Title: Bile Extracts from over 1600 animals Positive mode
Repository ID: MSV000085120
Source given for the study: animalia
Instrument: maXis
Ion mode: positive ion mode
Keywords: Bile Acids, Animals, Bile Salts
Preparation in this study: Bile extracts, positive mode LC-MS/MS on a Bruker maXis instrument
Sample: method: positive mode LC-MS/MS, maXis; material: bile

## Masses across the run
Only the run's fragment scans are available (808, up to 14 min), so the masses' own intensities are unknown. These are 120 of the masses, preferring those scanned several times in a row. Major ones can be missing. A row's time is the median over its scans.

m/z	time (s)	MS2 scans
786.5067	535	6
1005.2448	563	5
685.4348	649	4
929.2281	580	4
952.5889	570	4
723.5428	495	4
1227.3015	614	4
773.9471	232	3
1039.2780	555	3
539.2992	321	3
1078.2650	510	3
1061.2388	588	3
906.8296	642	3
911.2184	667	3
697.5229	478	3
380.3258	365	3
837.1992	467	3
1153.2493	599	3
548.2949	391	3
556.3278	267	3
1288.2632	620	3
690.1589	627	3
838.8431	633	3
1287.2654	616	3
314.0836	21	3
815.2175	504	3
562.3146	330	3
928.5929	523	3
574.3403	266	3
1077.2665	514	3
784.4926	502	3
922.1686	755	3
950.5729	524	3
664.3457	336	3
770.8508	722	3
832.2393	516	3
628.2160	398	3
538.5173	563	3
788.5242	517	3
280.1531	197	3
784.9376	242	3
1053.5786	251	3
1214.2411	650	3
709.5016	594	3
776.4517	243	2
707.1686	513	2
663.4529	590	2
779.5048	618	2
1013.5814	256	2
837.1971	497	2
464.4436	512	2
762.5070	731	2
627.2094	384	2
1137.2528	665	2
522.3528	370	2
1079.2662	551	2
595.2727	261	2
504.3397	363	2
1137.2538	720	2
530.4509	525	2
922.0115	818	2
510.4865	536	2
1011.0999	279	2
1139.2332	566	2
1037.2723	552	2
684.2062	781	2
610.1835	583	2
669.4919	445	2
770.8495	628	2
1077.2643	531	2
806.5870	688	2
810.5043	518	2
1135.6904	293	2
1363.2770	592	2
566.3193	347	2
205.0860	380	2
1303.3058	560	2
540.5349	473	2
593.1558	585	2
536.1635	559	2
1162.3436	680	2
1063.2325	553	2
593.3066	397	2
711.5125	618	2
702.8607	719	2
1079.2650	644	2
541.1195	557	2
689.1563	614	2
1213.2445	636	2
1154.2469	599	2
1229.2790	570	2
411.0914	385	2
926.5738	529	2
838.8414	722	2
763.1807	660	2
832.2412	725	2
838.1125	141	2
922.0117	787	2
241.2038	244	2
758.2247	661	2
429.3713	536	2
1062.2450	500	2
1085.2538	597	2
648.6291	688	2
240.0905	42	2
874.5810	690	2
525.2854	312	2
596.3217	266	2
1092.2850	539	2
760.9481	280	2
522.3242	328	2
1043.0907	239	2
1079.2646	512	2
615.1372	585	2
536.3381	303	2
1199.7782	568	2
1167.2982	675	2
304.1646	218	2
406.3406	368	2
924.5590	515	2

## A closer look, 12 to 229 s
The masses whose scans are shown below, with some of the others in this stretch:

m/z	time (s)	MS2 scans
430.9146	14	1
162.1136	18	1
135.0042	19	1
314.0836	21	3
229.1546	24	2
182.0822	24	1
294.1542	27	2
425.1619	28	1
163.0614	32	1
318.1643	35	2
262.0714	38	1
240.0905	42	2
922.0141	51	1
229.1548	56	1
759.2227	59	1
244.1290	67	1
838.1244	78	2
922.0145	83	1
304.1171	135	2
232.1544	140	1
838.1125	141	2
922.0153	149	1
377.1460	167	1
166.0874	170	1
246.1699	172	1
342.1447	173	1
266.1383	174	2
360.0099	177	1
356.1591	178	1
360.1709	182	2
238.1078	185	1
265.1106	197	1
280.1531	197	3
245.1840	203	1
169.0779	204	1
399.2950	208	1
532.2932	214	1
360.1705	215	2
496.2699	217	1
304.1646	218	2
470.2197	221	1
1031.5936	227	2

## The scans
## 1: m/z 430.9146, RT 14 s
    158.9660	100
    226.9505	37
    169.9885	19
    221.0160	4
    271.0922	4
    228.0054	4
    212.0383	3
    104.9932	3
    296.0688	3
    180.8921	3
Reads as salt cluster ion.

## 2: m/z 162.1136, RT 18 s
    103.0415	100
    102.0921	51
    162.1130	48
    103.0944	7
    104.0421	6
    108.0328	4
Precursor loses C3H9N to 103.0415, C2H4O2 to 102.0921.

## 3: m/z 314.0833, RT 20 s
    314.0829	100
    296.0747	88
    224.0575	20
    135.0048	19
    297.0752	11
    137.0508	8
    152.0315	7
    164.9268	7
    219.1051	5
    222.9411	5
Tentative composition C11H17NNaO8+.
Assigned peaks: 135.0048 C5H4NaO3+; 152.0315 C5H7NNaO3+; 224.0575 C10H10NO5+; 296.0747 C11H15NNaO7+ (loss of H2O); 314.0829 precursor

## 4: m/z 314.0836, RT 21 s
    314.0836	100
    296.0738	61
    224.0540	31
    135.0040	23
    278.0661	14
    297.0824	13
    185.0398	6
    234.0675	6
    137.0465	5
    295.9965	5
Tentative composition C11H17NNaO8+. This scan alone may not settle the call.
Assigned peaks: 224.0540 C8H11NNaO5+ (loss of C3H6O3); 296.0738 C11H15NNaO7+ (loss of H2O); 297.0824 C11H16NNaO7+•; 314.0836 precursor

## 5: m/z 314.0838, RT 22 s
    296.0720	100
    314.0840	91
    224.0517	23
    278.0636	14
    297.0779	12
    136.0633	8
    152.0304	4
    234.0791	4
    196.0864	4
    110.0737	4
Tentative composition C11H17NNaO8+. This scan alone may not settle the call.

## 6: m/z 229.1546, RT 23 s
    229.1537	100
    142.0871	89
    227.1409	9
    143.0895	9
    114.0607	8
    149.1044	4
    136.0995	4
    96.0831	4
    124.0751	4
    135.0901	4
Tentative composition C11H21N2O3+.
Assigned peaks: 124.0751 C7H10NO+; 142.0871 C7H12NO2+ (loss of C4H9NO); 229.1537 precursor

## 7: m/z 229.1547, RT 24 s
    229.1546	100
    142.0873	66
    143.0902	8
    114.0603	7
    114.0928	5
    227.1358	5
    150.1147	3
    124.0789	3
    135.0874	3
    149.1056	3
[M+H]+ of C11H20N2O3; best candidate, uncertain: Tmap, CC(C(=O)N1CCCC1C(=O)[O-])[N+](C)(C)C. This scan alone may not settle the call.
Assigned peaks: 114.0928 C6H12NO+; 142.0873 C7H12NO2+ (loss of C4H9NO); 229.1546 precursor
Chance of each structure for C11H20N2O3 [M+H]+: 0.67 Tmap, CC(C(=O)N1CCCC1C(=O)[O-])[N+](C)(C)C; 0.33 not listed

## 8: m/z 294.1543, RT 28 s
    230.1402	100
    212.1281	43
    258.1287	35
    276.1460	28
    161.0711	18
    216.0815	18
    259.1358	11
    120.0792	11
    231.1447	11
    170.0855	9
Tentatively CC(C)CC(NC(C=O)C(O)C(O)C(O)CO)C(=O)O or a related isomer (C12H23NO7, [M+H]+).
Assigned peaks: 212.1281 C11H18NO3+; 230.1402 C11H20NO4+ (loss of CH2O2 + H2O); 276.1460 C12H22NO6+ (loss of H2O)
Chance of each structure for C12H23NO7 [M+H]+: 0.24 CC(C)CC(NC(C=O)C(O)C(O)C(O)CO)C(=O)O; 0.76 not listed

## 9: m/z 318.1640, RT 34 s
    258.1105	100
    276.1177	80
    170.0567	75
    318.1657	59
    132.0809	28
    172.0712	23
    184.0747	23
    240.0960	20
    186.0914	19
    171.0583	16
Precursor loses C3H6 to 276.1177. Fragments with one fitting formula: 172.0712 C6H10N3O3+, 132.0809 C9H10N+.

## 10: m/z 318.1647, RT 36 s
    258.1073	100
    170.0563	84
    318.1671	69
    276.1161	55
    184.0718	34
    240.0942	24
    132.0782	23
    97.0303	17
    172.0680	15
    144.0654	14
Fragments with one fitting formula: 144.0654 C6H10NO3+.

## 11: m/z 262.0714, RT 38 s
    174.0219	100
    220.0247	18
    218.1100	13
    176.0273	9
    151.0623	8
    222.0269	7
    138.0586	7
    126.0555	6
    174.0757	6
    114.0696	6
Precursor loses C3H6 to 220.0247.

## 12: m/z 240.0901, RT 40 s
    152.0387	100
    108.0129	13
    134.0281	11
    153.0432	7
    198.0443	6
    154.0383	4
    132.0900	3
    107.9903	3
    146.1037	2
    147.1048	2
Tentative composition C8H18NO5S+.
Assigned peaks: 134.0281 C4H8NO2S+; 152.0387 C4H10NO3S+ (loss of C4H8O2); 198.0443 C5H12NO5S+ (loss of C3H6)

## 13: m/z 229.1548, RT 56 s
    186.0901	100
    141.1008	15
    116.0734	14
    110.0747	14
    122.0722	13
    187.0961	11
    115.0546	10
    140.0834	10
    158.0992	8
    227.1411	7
Tentative composition C11H21N2O3+. This scan alone may not settle the call. Some main peaks are unassigned, so the spectrum may be mixed.

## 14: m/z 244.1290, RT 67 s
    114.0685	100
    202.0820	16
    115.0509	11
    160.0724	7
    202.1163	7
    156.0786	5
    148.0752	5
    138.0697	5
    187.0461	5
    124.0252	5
Precursor loses C3H6 to 202.0820. Ranked ion formulas (unconfirmed): C10H18N3O4+ 0.67. The first would be C10H17N3O4 as [M+H]+. If C10H18N3O4+: peaks explained: 202.0820 C7H12N3O4+, 160.0724 C5H10N3O3+, 148.0752 C9H10NO+, 115.0509 C4H7N2O2+.

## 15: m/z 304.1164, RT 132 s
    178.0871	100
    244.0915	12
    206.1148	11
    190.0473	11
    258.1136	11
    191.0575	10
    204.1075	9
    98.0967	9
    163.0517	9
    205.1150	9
Likely formula C16H17NO5 ([M+H]+, ion C16H18NO5+). This scan alone may not settle the call.
Assigned peaks: 98.0967 C6H12N+; 178.0871 C10H12NO2+; 258.1136 C15H16NO3+ (loss of CH2O2)

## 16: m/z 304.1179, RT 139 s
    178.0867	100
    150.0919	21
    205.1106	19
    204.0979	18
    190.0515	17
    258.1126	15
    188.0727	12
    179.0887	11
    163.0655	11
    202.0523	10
Likely formula C16H17NO5 ([M+H]+, ion C16H18NO5+).
Assigned peaks: 150.0919 C9H12NO+; 178.0867 C10H12NO2+; 190.0515 C10H8NO3+; 205.1106 C12H15NO2+•; 258.1126 C15H16NO3+ (loss of CH2O2)

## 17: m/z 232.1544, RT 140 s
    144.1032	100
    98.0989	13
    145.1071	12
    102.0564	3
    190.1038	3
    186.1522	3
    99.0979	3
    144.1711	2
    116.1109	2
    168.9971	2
Composition C11H22NO4+; not identified further. Likely class: Carboxylic acids and derivatives.
Assigned peaks: 144.1032 C7H14NO2+ (loss of C4H8O2)

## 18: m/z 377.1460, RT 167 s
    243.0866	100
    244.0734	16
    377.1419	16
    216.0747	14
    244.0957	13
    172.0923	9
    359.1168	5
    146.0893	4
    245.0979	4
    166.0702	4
[M+H]+ of C17H20N4O6, probably Riboflavin, Cc1cc2nc3c(=O)[nH]c(=O)nc-3n(CC(O)C(O)C(O)CO)c2cc1C. Likely class: Pteridines and derivatives.
Assigned peaks: 216.0747 C8H12N2O5+•; 377.1419 precursor
Chance of each structure for C17H20N4O6 [M+H]+: 0.90 Riboflavin, Cc1cc2nc3c(=O)[nH]c(=O)nc-3n(CC(O)C(O)C(O)CO)c2cc1C; 0.10 not listed

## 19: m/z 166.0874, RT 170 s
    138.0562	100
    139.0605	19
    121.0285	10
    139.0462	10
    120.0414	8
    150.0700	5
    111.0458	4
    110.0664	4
Precursor loses C2H4 to 138.0562. Fragments with one fitting formula: 138.0562 C7H8NO2+.

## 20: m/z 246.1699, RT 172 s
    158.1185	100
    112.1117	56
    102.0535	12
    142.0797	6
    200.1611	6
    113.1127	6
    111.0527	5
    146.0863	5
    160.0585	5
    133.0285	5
Tentative composition C12H24NO4+. This scan alone may not settle the call.
Assigned peaks: 112.1117 C7H14N+; 158.1185 C8H16NO2+ (loss of C4H8O2)

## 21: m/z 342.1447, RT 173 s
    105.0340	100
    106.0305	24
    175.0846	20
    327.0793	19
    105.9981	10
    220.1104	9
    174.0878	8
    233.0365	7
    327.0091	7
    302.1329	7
Likely formula C18H19N3O4 ([M+H]+, ion C18H20N3O4+). Likely class: Carboxylic acids and derivatives. This scan alone may not settle the call.
Assigned peaks: 105.0340 C7H5O+; 174.0878 C6H12N3O3+
Chance of each structure for C18H19N3O4 [M+H]+: 0.12 O=C(NCCCC(NC(=O)c1cccnc1)C(=O)O)c1ccccc1 (in silico); 0.10 O=C(NCCCC(NC(=O)c1ccccc1)C(=O)O)c1cccnc1 (in silico); 0.78 not listed

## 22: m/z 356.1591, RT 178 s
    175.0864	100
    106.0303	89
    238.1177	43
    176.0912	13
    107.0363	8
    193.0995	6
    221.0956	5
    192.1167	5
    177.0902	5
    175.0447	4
Likely formula C19H21N3O4 ([M+H]+, ion C19H22N3O4+). This scan alone may not settle the call.
Assigned peaks: 106.0303 C6H4NO+; 175.0864 C10H11N2O+; 221.0956 C16H13O+; 238.1177 C11H16N3O3+

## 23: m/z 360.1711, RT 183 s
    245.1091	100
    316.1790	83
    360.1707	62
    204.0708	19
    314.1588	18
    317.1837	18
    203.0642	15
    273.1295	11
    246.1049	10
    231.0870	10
[M+H]+ of C19H22FN3O3; best candidate, uncertain: Enrofloxacin, CCN1CCN(c2cc3c(cc2F)c(=O)c(C(=O)O)cn3C2CC2)CC1.

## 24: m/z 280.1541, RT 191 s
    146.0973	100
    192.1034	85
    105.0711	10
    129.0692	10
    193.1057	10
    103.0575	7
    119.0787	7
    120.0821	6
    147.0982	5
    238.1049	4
Composition C15H22NO4+; not identified further. Likely class: Carboxylic acids and derivatives.
Assigned peaks: 105.0711 C8H9+; 120.0821 C8H10N+; 129.0692 C10H9+; 146.0973 C10H12N+; 192.1034 C11H14NO2+ (loss of C4H8O2)

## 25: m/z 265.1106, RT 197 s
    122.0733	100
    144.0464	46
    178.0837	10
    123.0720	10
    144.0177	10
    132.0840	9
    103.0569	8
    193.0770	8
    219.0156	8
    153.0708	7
Tentative composition C12H17N4OS+. Likely class: Diazines.
Assigned peaks: 103.0569 C5H11S+; 122.0733 C8H10O+•; 132.0840 C6H14NS+

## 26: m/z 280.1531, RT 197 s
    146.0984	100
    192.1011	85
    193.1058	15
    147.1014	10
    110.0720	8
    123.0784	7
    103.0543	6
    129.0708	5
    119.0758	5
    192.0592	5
Composition C15H22NO4+; not identified further. This scan alone may not settle the call. Some main peaks are unassigned, so the spectrum may be mixed.

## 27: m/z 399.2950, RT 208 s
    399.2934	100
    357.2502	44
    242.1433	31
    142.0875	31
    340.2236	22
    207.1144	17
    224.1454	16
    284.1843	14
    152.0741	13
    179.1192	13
Precursor loses C3H6 to 357.2502, C3H9N to 340.2236. Fragments with one fitting formula: 142.0875 C7H12NO2+.

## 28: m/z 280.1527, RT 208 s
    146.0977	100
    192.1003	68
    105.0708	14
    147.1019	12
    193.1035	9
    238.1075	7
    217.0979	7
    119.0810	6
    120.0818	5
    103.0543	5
Fragments with one fitting formula: 119.0810 C4H11N2O2+, 103.0543 C8H7+.

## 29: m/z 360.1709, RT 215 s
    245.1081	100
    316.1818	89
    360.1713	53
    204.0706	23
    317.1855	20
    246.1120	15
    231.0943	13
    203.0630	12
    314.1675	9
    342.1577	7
Tentative: Enrofloxacin (C19H22FN3O3, [M+H]+), CCN1CCN(c2cc3c(cc2F)c(=O)c(C(=O)O)cn3C2CC2)CC1, or a close isomer. Compound class: Quinolines and derivatives.
Assigned peaks: 203.0630 C11H8FN2O+; 204.0706 C11H9FN2O+•; 231.0943 C13H12FN2O+; 314.1675 C18H21FN3O+ (loss of CH2O2); 316.1818 C18H23FN3O+ (loss of CO2); 360.1713 precursor

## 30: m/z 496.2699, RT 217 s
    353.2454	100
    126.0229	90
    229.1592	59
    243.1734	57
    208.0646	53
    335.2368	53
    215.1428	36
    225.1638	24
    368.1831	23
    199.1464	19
Likely formula C26H41NO6S ([M+H]+, ion C26H42NO6S+). Likely class: Steroids and steroid derivatives.
Assigned peaks: 126.0229 C2H8NO3S+; 208.0646 C7H14NO4S+; 215.1428 C15H19O+; 225.1638 C17H21+; 229.1592 C16H21O+; 243.1734 C17H23O+; 335.2368 C24H31O+; 368.1831 C23H28O2S+•
Chance of each structure for C26H41NO6S [M+H]+: 0.12 CC(CCC(=O)NCCS(=O)(=O)O)C1CCC2C3CCC4CC(=O)CCC4(C)C3=CC(O)C12C (in silico); 0.04 CC(CCC(=O)NCCS(=O)(=O)O)C1CCC2C3CC(O)C4=CC(=O)CCC4(C)C3CCC12C (in silico); 0.84 not listed

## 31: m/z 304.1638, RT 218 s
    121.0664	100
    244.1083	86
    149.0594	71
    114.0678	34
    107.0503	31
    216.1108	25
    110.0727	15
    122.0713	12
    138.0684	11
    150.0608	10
Fragments with one fitting formula: 107.0503 C7H7O+.

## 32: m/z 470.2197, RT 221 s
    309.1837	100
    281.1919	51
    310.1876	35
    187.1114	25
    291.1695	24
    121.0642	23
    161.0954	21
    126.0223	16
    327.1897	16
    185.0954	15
Tentative composition C23H36NO7S+.
Assigned peaks: 121.0642 C8H9O+; 126.0223 C2H8NO3S+; 161.0954 C11H13O+; 185.0954 C13H13O+; 187.1114 C13H15O+; 309.1837 C21H25O2+

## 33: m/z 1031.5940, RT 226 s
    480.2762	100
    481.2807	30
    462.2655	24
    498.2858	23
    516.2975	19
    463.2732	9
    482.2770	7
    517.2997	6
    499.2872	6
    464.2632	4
Composition C52H91N2O14S2+; not identified further. Likely class: Steroids and steroid derivatives.

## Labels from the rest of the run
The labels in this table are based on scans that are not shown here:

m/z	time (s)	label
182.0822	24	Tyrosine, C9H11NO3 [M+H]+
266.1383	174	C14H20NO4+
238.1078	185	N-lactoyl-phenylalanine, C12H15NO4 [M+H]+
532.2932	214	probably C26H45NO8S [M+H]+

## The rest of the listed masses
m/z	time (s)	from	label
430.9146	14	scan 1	probably a salt cluster ion
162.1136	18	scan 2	not assigned
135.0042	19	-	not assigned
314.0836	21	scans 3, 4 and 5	tentatively C11H17NNaO8+
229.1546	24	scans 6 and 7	tentatively Tmap, C11H20N2O3 [M+H]+
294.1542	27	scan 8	tentatively CC(C)CC(NC(C=O)C(O)C(O)C(O)CO)C(=O)O or an isomer, C12H23NO7 [M+H]+
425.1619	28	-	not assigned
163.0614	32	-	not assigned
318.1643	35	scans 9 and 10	not assigned
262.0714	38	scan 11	not assigned
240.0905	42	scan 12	tentatively C8H18NO5S+
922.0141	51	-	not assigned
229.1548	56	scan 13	tentatively C11H21N2O3+ (the spectrum may be mixed)
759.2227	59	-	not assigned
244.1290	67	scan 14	not assigned
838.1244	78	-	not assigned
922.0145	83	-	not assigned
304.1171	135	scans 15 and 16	probably C16H17NO5 [M+H]+
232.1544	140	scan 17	C11H22NO4+
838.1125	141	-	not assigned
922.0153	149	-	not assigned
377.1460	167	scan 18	likely Riboflavin, C17H20N4O6 [M+H]+
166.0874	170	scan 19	not assigned
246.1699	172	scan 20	tentatively C12H24NO4+
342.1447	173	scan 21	probably C18H19N3O4 [M+H]+
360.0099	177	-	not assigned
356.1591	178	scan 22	probably C19H21N3O4 [M+H]+
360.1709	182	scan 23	tentatively Enrofloxacin, C19H22FN3O3 [M+H]+
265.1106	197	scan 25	tentatively C12H17N4OS+
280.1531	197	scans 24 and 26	C15H22NO4+
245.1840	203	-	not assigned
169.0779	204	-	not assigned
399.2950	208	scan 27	not assigned
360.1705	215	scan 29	tentatively Enrofloxacin or an isomer, C19H22FN3O3 [M+H]+
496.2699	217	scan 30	probably C26H41NO6S [M+H]+
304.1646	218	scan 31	not assigned
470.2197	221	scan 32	tentatively C23H36NO7S+
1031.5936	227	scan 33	C52H91N2O14S2+